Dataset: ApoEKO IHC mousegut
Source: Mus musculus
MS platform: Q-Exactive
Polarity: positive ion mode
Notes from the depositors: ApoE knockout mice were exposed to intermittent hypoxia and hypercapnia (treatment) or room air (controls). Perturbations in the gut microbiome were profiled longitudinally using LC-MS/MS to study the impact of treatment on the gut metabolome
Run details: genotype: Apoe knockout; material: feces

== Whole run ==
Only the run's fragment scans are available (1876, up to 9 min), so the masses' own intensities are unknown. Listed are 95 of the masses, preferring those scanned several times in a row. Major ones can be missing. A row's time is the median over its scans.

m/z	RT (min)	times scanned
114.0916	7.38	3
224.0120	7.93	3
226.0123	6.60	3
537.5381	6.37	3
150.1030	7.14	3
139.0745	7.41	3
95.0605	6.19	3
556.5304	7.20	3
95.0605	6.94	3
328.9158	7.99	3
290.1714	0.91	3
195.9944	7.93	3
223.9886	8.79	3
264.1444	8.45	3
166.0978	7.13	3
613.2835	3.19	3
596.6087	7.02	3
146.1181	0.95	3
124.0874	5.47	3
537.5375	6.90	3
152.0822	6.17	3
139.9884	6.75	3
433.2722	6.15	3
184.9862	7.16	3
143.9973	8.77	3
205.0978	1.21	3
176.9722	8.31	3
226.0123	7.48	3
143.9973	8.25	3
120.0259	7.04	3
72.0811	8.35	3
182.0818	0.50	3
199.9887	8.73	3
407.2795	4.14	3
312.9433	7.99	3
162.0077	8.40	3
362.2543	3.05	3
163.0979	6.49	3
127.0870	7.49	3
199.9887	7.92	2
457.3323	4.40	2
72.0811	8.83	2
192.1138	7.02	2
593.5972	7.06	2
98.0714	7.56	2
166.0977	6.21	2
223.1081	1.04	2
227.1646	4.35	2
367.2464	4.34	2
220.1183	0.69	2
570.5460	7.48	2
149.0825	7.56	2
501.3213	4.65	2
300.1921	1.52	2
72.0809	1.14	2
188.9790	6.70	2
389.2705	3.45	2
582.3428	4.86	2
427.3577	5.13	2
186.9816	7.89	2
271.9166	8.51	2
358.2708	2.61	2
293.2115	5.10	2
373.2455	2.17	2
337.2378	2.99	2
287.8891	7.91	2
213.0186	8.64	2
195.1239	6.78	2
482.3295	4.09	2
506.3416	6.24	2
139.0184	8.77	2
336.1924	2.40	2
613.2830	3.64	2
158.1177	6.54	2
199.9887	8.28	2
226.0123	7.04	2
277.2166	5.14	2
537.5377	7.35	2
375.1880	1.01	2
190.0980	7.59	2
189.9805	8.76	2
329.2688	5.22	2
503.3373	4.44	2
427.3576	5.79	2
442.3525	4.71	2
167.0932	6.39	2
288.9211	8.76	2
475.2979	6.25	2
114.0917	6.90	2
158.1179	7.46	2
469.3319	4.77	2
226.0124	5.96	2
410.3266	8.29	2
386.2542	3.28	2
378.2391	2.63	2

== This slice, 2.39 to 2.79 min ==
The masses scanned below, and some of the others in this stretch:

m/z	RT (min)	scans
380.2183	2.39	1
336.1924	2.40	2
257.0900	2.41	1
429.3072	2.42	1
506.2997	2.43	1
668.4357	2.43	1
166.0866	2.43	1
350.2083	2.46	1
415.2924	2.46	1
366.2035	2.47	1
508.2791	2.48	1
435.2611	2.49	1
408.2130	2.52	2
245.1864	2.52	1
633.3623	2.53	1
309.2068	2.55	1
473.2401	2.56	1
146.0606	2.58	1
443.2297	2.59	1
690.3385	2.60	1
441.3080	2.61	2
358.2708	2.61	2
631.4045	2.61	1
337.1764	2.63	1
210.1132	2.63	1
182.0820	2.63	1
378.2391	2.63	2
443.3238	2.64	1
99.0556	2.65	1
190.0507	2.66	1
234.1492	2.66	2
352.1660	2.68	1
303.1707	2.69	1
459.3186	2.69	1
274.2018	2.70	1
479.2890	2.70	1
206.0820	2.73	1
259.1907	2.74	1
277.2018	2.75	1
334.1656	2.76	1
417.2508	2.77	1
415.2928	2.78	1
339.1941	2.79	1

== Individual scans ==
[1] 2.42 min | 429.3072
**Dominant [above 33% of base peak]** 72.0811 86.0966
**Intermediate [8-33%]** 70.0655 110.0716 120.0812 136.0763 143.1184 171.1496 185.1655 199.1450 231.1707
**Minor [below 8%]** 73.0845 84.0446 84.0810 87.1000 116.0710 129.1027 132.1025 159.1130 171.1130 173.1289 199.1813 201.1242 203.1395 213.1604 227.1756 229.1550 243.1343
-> Ion C21H41N4O5+, likely [M+H]+ of C21H40N4O5; structure open. Confidence 0.99.
Candidates for C21H40N4O5 [M+H]+, with the chance of each: CC(C)CC(NC(=O)C(NC(=O)C(N)C(C)C)C(C)C)C(=O)NC(C(=O)O)C(C)C (in silico) 9%; CCC(C)C(NC(=O)C(NC(=O)C(N)C(C)C)C(C)C)C(=O)NC(C(=O)O)C(C)C (in silico) 3%; not listed 88%
Peak assignments: 231.1707 = C11H23N2O3+; 229.1550 = C11H21N2O3+; 203.1395 = C9H19N2O3+; 201.1242 = C9H17N2O3+; 199.1813 = C11H23N2O+; 199.1450 = C10H19N2O2+; 185.1655 = C10H21N2O+; 173.1289 = C8H17N2O2+; 171.1496 = C9H19N2O+; 171.1130 = C8H15N2O2+; 159.1130 = C7H15N2O2+; 143.1184 = C7H15N2O+; 136.0763 = C8H10NO+; 129.1027 = C6H13N2O+; 120.0812 = C8H10N+; 116.0710 = C5H10NO2+; 110.0716 = C5H8N3+; 86.0966 = C5H12N+; 84.0810 = C5H10N+; 72.0811 = C4H10N+; 70.0655 = C4H8N+

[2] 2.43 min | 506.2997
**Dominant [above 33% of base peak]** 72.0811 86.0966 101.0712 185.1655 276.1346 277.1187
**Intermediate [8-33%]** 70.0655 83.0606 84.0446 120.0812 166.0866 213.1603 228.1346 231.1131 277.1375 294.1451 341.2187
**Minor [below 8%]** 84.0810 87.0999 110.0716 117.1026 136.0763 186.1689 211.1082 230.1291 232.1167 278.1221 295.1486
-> Ion C25H40N5O6+, likely [M+H]+ of C25H39N5O6; structure open. Confidence 0.99. Class: Polypeptides.
Candidates for C25H39N5O6 [M+H]+, with the chance of each: CCC(C)C(N)C(=O)NC(C(=O)NC(CCC(N)=O)C(=O)NC(Cc1ccccc1)C(=O)O)C(C)C (in silico) 20%; not listed 80%
Peak assignments: 341.2187 = C16H29N4O4+; 294.1451 = C14H20N3O4+; 277.1187 = C14H17N2O4+; 276.1346 = C14H18N3O3+; 231.1131 = C13H15N2O2+; 228.1346 = C10H18N3O3+; 213.1603 = C11H21N2O2+; 185.1655 = C10H21N2O+; 166.0866 = C9H12NO2+; 120.0812 = C8H10N+; 117.1026 = C5H13N2O+; 110.0716 = C5H8N3+; 101.0712 = C4H9N2O+; 86.0966 = C5H12N+; 84.0446 = C4H6NO+; 83.0606 = C4H7N2+; 72.0811 = C4H10N+; 70.0655 = C4H8N+

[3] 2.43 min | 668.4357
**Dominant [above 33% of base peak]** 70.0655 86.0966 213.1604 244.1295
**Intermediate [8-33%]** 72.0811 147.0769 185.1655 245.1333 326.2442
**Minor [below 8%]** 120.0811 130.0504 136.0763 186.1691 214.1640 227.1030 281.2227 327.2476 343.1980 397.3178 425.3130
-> Ion C32H58N7O8+, likely [M+H]+ of C32H57N7O8; structure open. Confidence 0.93.
Peak assignments: 343.1980 = C15H27N4O5+; 326.2442 = C17H32N3O3+; 281.2227 = C16H29N2O2+; 244.1295 = C10H18N3O4+; 227.1030 = C10H15N2O4+; 213.1604 = C11H21N2O2+; 185.1655 = C10H21N2O+; 147.0769 = C5H11N2O3+; 130.0504 = C5H8NO3+; 86.0966 = C5H12N+; 72.0811 = C4H10N+; 70.0655 = C4H8N+

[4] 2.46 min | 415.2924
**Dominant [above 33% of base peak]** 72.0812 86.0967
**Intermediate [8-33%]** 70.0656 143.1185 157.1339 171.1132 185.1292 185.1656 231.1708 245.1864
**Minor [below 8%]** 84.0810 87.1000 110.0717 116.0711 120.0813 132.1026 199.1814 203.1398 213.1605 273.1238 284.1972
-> Ion C20H39N4O5+, likely [M+H]+ of C20H38N4O5; structure open. Confidence 0.95. Class: Polypeptides.
Candidates for C20H38N4O5 [M+H]+, with the chance of each: CCC(C)C(NC(=O)C(NC(=O)C(NC(=O)C(C)N)C(C)CC)C(C)C)C(=O)O (in silico) 7%; CCC(C)C(NC(=O)C(C)N)C(=O)NC(C(=O)NC(CC(C)C)C(=O)O)C(C)C (in silico) 3%; not listed 90%
Peak assignments: 284.1972 = C14H26N3O3+; 245.1864 = C12H25N2O3+; 231.1708 = C11H23N2O3+; 213.1605 = C11H21N2O2+; 185.1656 = C10H21N2O+; 185.1292 = C9H17N2O2+; 171.1132 = C8H15N2O2+; 157.1339 = C8H17N2O+; 143.1185 = C7H15N2O+; 132.1026 = C6H14NO2+; 120.0813 = C8H10N+; 86.0967 = C5H12N+; 84.0810 = C5H10N+; 72.0812 = C4H10N+; 70.0656 = C4H8N+

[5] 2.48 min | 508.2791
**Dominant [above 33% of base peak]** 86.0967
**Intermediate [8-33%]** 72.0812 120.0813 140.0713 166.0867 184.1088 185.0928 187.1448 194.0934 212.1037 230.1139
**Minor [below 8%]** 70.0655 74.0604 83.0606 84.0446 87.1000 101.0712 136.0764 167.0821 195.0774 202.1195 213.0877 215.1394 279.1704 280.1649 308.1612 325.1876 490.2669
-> Ion C24H38N5O7+, likely [M+H]+ of C24H37N5O7; structure open. Confidence 0.99. Class: Polypeptides.
Candidates for C24H37N5O7 [M+H]+, with the chance of each: CC(C)CC(NC(=O)C(NC(=O)C(N)CCC(N)=O)C(C)O)C(=O)NC(Cc1ccccc1)C(=O)O (in silico) 18%; not listed 82%
Peak assignments: 490.2669 = C24H36N5O6+ loss of H2O; 325.1876 = C15H25N4O4+; 308.1612 = C15H22N3O4+; 279.1704 = C15H23N2O3+; 230.1139 = C9H16N3O4+; 215.1394 = C10H19N2O3+; 213.0877 = C9H13N2O4+; 212.1037 = C9H14N3O3+; 202.1195 = C8H16N3O3+; 195.0774 = C9H11N2O3+; 194.0934 = C9H12N3O2+; 187.1448 = C9H19N2O2+; 185.0928 = C8H13N2O3+; 184.1088 = C8H14N3O2+; 166.0867 = C9H12NO2+; 140.0713 = C7H10NO2+; 136.0764 = C8H10NO+; 120.0813 = C8H10N+; 101.0712 = C4H9N2O+; 86.0967 = C5H12N+; 84.0446 = C4H6NO+; 83.0606 = C4H7N2+; 74.0604 = C3H8NO+; 72.0812 = C4H10N+; 70.0655 = C4H8N+

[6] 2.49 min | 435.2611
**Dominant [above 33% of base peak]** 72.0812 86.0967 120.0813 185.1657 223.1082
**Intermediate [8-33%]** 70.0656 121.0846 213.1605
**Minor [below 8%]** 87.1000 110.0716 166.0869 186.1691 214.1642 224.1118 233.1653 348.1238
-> Ion C22H35N4O5+, likely [M+H]+ of C22H34N4O5; structure open. Confidence 1.00. Class: Polypeptides.
Candidates for C22H34N4O5 [M+H]+, with the chance of each: CC(C)CC(NC(=O)C(N)C(C)C)C(=O)NC(Cc1ccccc1)C(=O)NCC(=O)O (in silico) 12%; CCC(C)C(NC(=O)C(N)C(C)C)C(=O)NC(Cc1ccccc1)C(=O)NCC(=O)O (in silico) 3%; not listed 85%
Peak assignments: 233.1653 = C14H21N2O+; 223.1082 = C11H15N2O3+; 213.1605 = C11H21N2O2+; 185.1657 = C10H21N2O+; 120.0813 = C8H10N+; 86.0967 = C5H12N+; 72.0812 = C4H10N+; 70.0656 = C4H8N+

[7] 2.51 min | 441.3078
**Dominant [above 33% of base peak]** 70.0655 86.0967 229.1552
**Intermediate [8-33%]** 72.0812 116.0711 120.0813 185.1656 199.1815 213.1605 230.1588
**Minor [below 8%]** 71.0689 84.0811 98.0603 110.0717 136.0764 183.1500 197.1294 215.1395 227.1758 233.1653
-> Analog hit: diprotin A | CCC(C)C(N)C(=O)N1CCCC1C(=O)NC(C(=O)O)C(C)CC | [M+H]+ | delta +99.0684 | +C5H9NO. Formula C22H40N4O5, [M+H]+. Treat the relationship as a lead only.
Peak assignments: 229.1552 = C11H21N2O3+; 215.1395 = C10H19N2O3+; 197.1294 = C10H17N2O2+; 185.1656 = C10H21N2O+; 183.1500 = C10H19N2O+; 116.0711 = C5H10NO2+; 98.0603 = C5H8NO+; 86.0967 = C5H12N+; 84.0811 = C5H10N+; 72.0812 = C4H10N+; 70.0655 = C4H8N+

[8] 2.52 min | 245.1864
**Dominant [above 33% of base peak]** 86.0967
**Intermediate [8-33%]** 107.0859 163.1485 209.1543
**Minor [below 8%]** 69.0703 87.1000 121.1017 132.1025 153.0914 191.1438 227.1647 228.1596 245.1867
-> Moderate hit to Leucylleucine, CC(C)CC(N)C(=O)NC(CC(C)C)C(=O)O; C12H24N2O3 as [M+H]+. The formula is firmer than the structure. Alternative with the same formula: H-Leu-Ile-OH (CCC(C)C(NC(=O)C(N)CC(C)C)C(=O)O).
Peak assignments: 245.1867 = C12H25N2O3+ (precursor); 132.1025 = C6H14NO2+; 86.0967 = C5H12N+

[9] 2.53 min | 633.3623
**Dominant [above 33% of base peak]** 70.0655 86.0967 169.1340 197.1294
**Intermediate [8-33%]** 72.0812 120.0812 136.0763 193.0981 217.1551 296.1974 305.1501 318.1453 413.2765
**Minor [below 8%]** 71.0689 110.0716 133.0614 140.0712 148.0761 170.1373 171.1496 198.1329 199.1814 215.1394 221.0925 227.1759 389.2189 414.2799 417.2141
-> Ion C31H49N6O8+, likely [M+H]+ of C31H48N6O8; structure open. Confidence 0.94. Class: Polypeptides.
Candidates for C31H48N6O8 [M+H]+, with the chance of each: CC(C)C(NC(=O)C(NC(=O)C(NC(=O)C1CCCN1C(=O)C(Cc1ccc(O)cc1)NC(=O)CN)C(C)C)C(C)C)C(=O)O (in silico) 22%; not listed 78%
Peak assignments: 417.2141 = C21H29N4O5+; 413.2765 = C20H37N4O5+; 318.1453 = C16H20N3O4+; 305.1501 = C16H21N2O4+; 296.1974 = C15H26N3O3+; 227.1759 = C12H23N2O2+; 221.0925 = C11H13N2O3+; 217.1551 = C10H21N2O3+; 199.1814 = C11H23N2O+; 197.1294 = C10H17N2O2+; 193.0981 = C10H13N2O2+; 169.1340 = C9H17N2O+; 136.0763 = C8H10NO+; 133.0614 = C4H9N2O3+; 120.0812 = C8H10N+; 110.0716 = C5H8N3+; 86.0967 = C5H12N+; 72.0812 = C4H10N+; 70.0655 = C4H8N+

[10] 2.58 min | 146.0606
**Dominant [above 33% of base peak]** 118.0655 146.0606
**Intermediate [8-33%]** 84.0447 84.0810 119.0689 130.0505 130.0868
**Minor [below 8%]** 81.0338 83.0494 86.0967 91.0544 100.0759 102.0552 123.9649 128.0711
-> Ion formula C9H8NO+; adduct and structure open. Confidence 1.00. Class: Indoles and derivatives.
Peak assignments: 146.0606 = C9H8NO+ (precursor); 118.0655 = C8H8N+ loss of CO; 91.0544 = C7H7+ loss of C2HNO; 81.0338 = C5H5O+ loss of C4H3N

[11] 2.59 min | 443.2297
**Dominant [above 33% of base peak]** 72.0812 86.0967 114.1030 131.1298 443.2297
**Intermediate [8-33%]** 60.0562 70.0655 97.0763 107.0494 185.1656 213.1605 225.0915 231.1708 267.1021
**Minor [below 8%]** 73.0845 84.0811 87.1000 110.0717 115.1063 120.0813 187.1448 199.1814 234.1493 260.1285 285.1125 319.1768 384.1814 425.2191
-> Ion C23H31N4O5+, likely [M+H]+ of C23H30N4O5; structure open. Confidence 0.97.
Peak assignments: 443.2297 = C23H31N4O5+ (precursor); 425.2191 = C23H29N4O4+ loss of H2O; 384.1814 = C22H26NO5+ loss of CH5N3; 319.1768 = C16H23N4O3+; 285.1125 = C17H17O4+; 267.1021 = C17H15O3+; 260.1285 = C15H18NO3+; 234.1493 = C14H20NO2+; 231.1708 = C11H23N2O3+; 225.0915 = C15H13O2+; 213.1605 = C11H21N2O2+; 199.1814 = C11H23N2O+; 187.1448 = C9H19N2O2+; 185.1656 = C10H21N2O+; 131.1298 = C5H15N4+; 120.0813 = C8H10N+; 114.1030 = C5H12N3+; 110.0717 = C5H8N3+; 107.0494 = C7H7O+; 97.0763 = C5H9N2+; 86.0967 = C5H12N+; 84.0811 = C5H10N+; 72.0812 = C4H10N+; 70.0655 = C4H8N+

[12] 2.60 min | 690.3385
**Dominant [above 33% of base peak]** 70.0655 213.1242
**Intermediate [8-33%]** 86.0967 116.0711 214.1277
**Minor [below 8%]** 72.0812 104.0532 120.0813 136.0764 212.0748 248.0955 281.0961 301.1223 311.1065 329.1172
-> Ion formula C30H52N5O11S+; adduct and structure open. Confidence 0.91.
Peak assignments: 213.1242 = C10H17N2O3+; 120.0813 = C8H10N+; 116.0711 = C5H10NO2+; 86.0967 = C5H12N+; 72.0812 = C4H10N+; 70.0655 = C4H8N+

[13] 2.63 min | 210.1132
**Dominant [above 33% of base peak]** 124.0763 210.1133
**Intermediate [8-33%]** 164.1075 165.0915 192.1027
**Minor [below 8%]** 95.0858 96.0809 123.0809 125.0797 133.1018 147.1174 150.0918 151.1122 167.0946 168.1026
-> Ion C11H16NO3+, likely [M+H]+ of C11H15NO3; structure open. Confidence 0.83.
Peak assignments: 210.1133 = C11H16NO3+ (precursor); 192.1027 = C11H14NO2+ loss of H2O; 168.1026 = C9H14NO2+ loss of C2H2O; 165.0915 = C10H13O2+ loss of CH3NO; 164.1075 = C10H14NO+ loss of CH2O2; 133.1018 = C10H13+ loss of CH3NO3; 124.0763 = C7H10NO+ loss of C4H6O2; 123.0809 = C8H11O+ loss of C3H5NO2; 96.0809 = C6H10N+; 95.0858 = C7H11+

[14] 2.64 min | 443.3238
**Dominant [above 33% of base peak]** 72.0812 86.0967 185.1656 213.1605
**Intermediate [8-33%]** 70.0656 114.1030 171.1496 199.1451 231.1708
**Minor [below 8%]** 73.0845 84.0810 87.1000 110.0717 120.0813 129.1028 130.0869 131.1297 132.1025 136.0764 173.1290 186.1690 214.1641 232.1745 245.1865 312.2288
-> Ion C22H43N4O5+, likely [M+H]+ of C22H42N4O5; structure open. Confidence 0.99. Class: Polypeptides.
Peak assignments: 312.2288 = C16H30N3O3+; 245.1865 = C12H25N2O3+; 231.1708 = C11H23N2O3+; 213.1605 = C11H21N2O2+; 199.1451 = C10H19N2O2+; 185.1656 = C10H21N2O+; 171.1496 = C9H19N2O+; 136.0764 = C8H10NO+; 132.1025 = C6H14NO2+; 120.0813 = C8H10N+; 114.1030 = C5H12N3+; 110.0717 = C5H8N3+; 86.0967 = C5H12N+; 84.0810 = C5H10N+; 72.0812 = C4H10N+; 70.0656 = C4H8N+

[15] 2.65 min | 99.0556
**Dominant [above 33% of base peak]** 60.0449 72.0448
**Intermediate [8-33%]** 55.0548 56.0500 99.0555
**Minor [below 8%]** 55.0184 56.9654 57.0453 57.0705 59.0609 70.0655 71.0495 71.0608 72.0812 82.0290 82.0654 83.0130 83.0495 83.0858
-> Ion formula C4H7N2O+; adduct and structure open. Confidence 0.95.
Peak assignments: 99.0555 = C4H7N2O+ (precursor); 82.0290 = C4H4NO+ loss of NH3; 72.0448 = C3H6NO+ loss of HCN; 60.0449 = C2H6NO+ loss of C2HN; 57.0453 = C2H5N2+ loss of C2H2O; 56.0500 = C3H6N+ loss of HNCO; 55.0184 = C3H3O+ loss of CH4N2

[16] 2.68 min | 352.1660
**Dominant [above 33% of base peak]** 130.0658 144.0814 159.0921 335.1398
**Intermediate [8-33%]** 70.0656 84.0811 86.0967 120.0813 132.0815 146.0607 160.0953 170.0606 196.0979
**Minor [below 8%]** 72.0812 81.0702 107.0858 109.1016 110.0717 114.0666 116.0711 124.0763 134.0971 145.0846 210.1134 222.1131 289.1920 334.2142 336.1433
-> Tentative: Trp-Phe (C20H21N3O3, [M+H]+), NC(Cc1c[nH]c2ccccc12)C(=O)NC(Cc1ccccc1)C(=O)O, or a close isomer.
Peak assignments: 335.1398 = C20H19N2O3+ loss of NH3; 170.0606 = C11H8NO+; 159.0921 = C10H11N2+; 146.0607 = C9H8NO+; 144.0814 = C10H10N+; 132.0815 = C9H10N+; 130.0658 = C9H8N+; 120.0813 = C8H10N+; 110.0717 = C5H8N3+

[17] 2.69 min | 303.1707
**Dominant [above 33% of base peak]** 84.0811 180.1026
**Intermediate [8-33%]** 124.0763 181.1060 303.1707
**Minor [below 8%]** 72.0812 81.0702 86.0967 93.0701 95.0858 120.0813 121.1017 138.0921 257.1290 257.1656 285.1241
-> Tentative composition C17H23N2O3+. Confidence 0.53.
Peak assignments: 303.1707 = C17H23N2O3+ (precursor); 257.1656 = C16H21N2O+ loss of CH2O2; 257.1290 = C15H17N2O2+ loss of C2H6O; 180.1026 = C10H14NO2+; 124.0763 = C7H10NO+; 120.0813 = C8H10N+; 93.0701 = C7H9+; 86.0967 = C5H12N+; 84.0811 = C5H10N+; 81.0702 = C6H9+

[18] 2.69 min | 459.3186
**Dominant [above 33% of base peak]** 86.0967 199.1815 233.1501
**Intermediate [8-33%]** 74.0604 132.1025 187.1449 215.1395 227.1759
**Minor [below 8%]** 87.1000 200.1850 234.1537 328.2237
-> Ion C22H43N4O6+, likely [M+H]+ of C22H42N4O6; structure open. Confidence 0.99. Class: Polypeptides.
Peak assignments: 328.2237 = C16H30N3O4+; 233.1501 = C10H21N2O4+; 227.1759 = C12H23N2O2+; 215.1395 = C10H19N2O3+; 199.1815 = C11H23N2O+; 187.1449 = C9H19N2O2+; 132.1025 = C6H14NO2+; 86.0967 = C5H12N+; 74.0604 = C3H8NO+

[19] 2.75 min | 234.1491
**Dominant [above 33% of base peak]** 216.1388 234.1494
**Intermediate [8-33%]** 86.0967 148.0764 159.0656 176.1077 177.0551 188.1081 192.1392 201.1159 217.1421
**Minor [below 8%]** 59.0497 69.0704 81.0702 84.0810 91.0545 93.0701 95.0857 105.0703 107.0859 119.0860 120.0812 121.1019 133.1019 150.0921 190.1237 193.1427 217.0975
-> Ion formula C14H20NO2+; adduct and structure open. Confidence 0.99.
Peak assignments: 234.1494 = C14H20NO2+ (precursor); 216.1388 = C14H18NO+ loss of H2O; 201.1159 = C13H15NO+•; 192.1392 = C12H18NO+ loss of C2H2O; 190.1237 = C12H16NO+ loss of C2H4O; 188.1081 = C12H14NO+ loss of C2H6O; 176.1077 = C11H14NO+ loss of C3H6O; 150.0921 = C9H12NO+ loss of C5H8O; 148.0764 = C9H10NO+ loss of C5H10O; 133.1019 = C10H13+; 120.0812 = C8H10N+; 119.0860 = C9H11+; 107.0859 = C8H11+; 105.0703 = C8H9+; 95.0857 = C7H11+; 93.0701 = C7H9+; 91.0545 = C7H7+; 86.0967 = C5H12N+; 84.0810 = C5H10N+; 81.0702 = C6H9+; 69.0704 = C5H9+; 59.0497 = C3H7O+

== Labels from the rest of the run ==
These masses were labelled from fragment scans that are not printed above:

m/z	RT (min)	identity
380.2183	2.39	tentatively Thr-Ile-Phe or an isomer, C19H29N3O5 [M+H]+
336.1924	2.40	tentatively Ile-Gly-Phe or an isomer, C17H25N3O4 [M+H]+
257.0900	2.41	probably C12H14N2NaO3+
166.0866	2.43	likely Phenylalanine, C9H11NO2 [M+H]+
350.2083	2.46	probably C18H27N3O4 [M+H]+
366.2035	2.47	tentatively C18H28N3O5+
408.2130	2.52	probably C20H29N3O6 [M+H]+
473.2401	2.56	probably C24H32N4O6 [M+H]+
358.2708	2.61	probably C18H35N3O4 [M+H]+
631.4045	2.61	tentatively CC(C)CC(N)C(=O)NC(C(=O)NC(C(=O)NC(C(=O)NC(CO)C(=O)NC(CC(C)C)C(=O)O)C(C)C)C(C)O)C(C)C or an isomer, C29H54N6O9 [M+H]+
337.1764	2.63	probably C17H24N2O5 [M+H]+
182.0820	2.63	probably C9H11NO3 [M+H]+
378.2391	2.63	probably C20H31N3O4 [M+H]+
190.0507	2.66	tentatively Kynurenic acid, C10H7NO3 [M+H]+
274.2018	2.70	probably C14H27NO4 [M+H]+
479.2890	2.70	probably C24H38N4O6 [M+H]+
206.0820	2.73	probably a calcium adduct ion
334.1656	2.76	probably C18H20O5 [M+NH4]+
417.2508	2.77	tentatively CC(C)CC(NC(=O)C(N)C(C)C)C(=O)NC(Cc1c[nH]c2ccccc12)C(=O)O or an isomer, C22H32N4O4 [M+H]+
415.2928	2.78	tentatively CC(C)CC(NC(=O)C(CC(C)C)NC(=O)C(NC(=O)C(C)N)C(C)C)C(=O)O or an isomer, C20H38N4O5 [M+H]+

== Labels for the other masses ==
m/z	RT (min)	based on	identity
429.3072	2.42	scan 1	probably C21H40N4O5 [M+H]+
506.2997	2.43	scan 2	probably C25H39N5O6 [M+H]+
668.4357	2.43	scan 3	probably C32H57N7O8 [M+H]+
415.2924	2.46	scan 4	probably C20H38N4O5 [M+H]+
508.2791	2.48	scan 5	probably C24H37N5O7 [M+H]+
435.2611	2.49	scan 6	probably C22H34N4O5 [M+H]+
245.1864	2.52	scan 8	tentatively Leucylleucine or an isomer, C12H24N2O3 [M+H]+
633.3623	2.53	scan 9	probably C31H48N6O8 [M+H]+
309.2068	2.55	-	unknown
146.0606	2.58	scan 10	C9H8NO+
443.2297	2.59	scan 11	probably C23H30N4O5 [M+H]+
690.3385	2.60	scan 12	C30H52N5O11S+
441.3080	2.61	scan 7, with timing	probably [M+H-H2O]+ of the molecule that gives 459.3186 (C22H42N4O6)
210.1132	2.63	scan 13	probably C11H15NO3 [M+H]+
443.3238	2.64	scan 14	probably C22H42N4O5 [M+H]+
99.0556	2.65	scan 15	C4H7N2O+
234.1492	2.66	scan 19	C14H20NO2+
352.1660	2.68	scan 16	tentatively Trp-Phe or an isomer, C20H21N3O3 [M+H]+
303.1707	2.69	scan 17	tentatively C17H23N2O3+
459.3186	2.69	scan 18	probably C22H42N4O6 [M+H]+
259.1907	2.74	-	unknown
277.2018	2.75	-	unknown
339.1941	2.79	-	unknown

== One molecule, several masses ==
- At 2.69 min, 2 masses probably come from one molecule, C22H42N4O6: 459.3186 [M+H]+ and 441.3080 [M+H-H2O]+.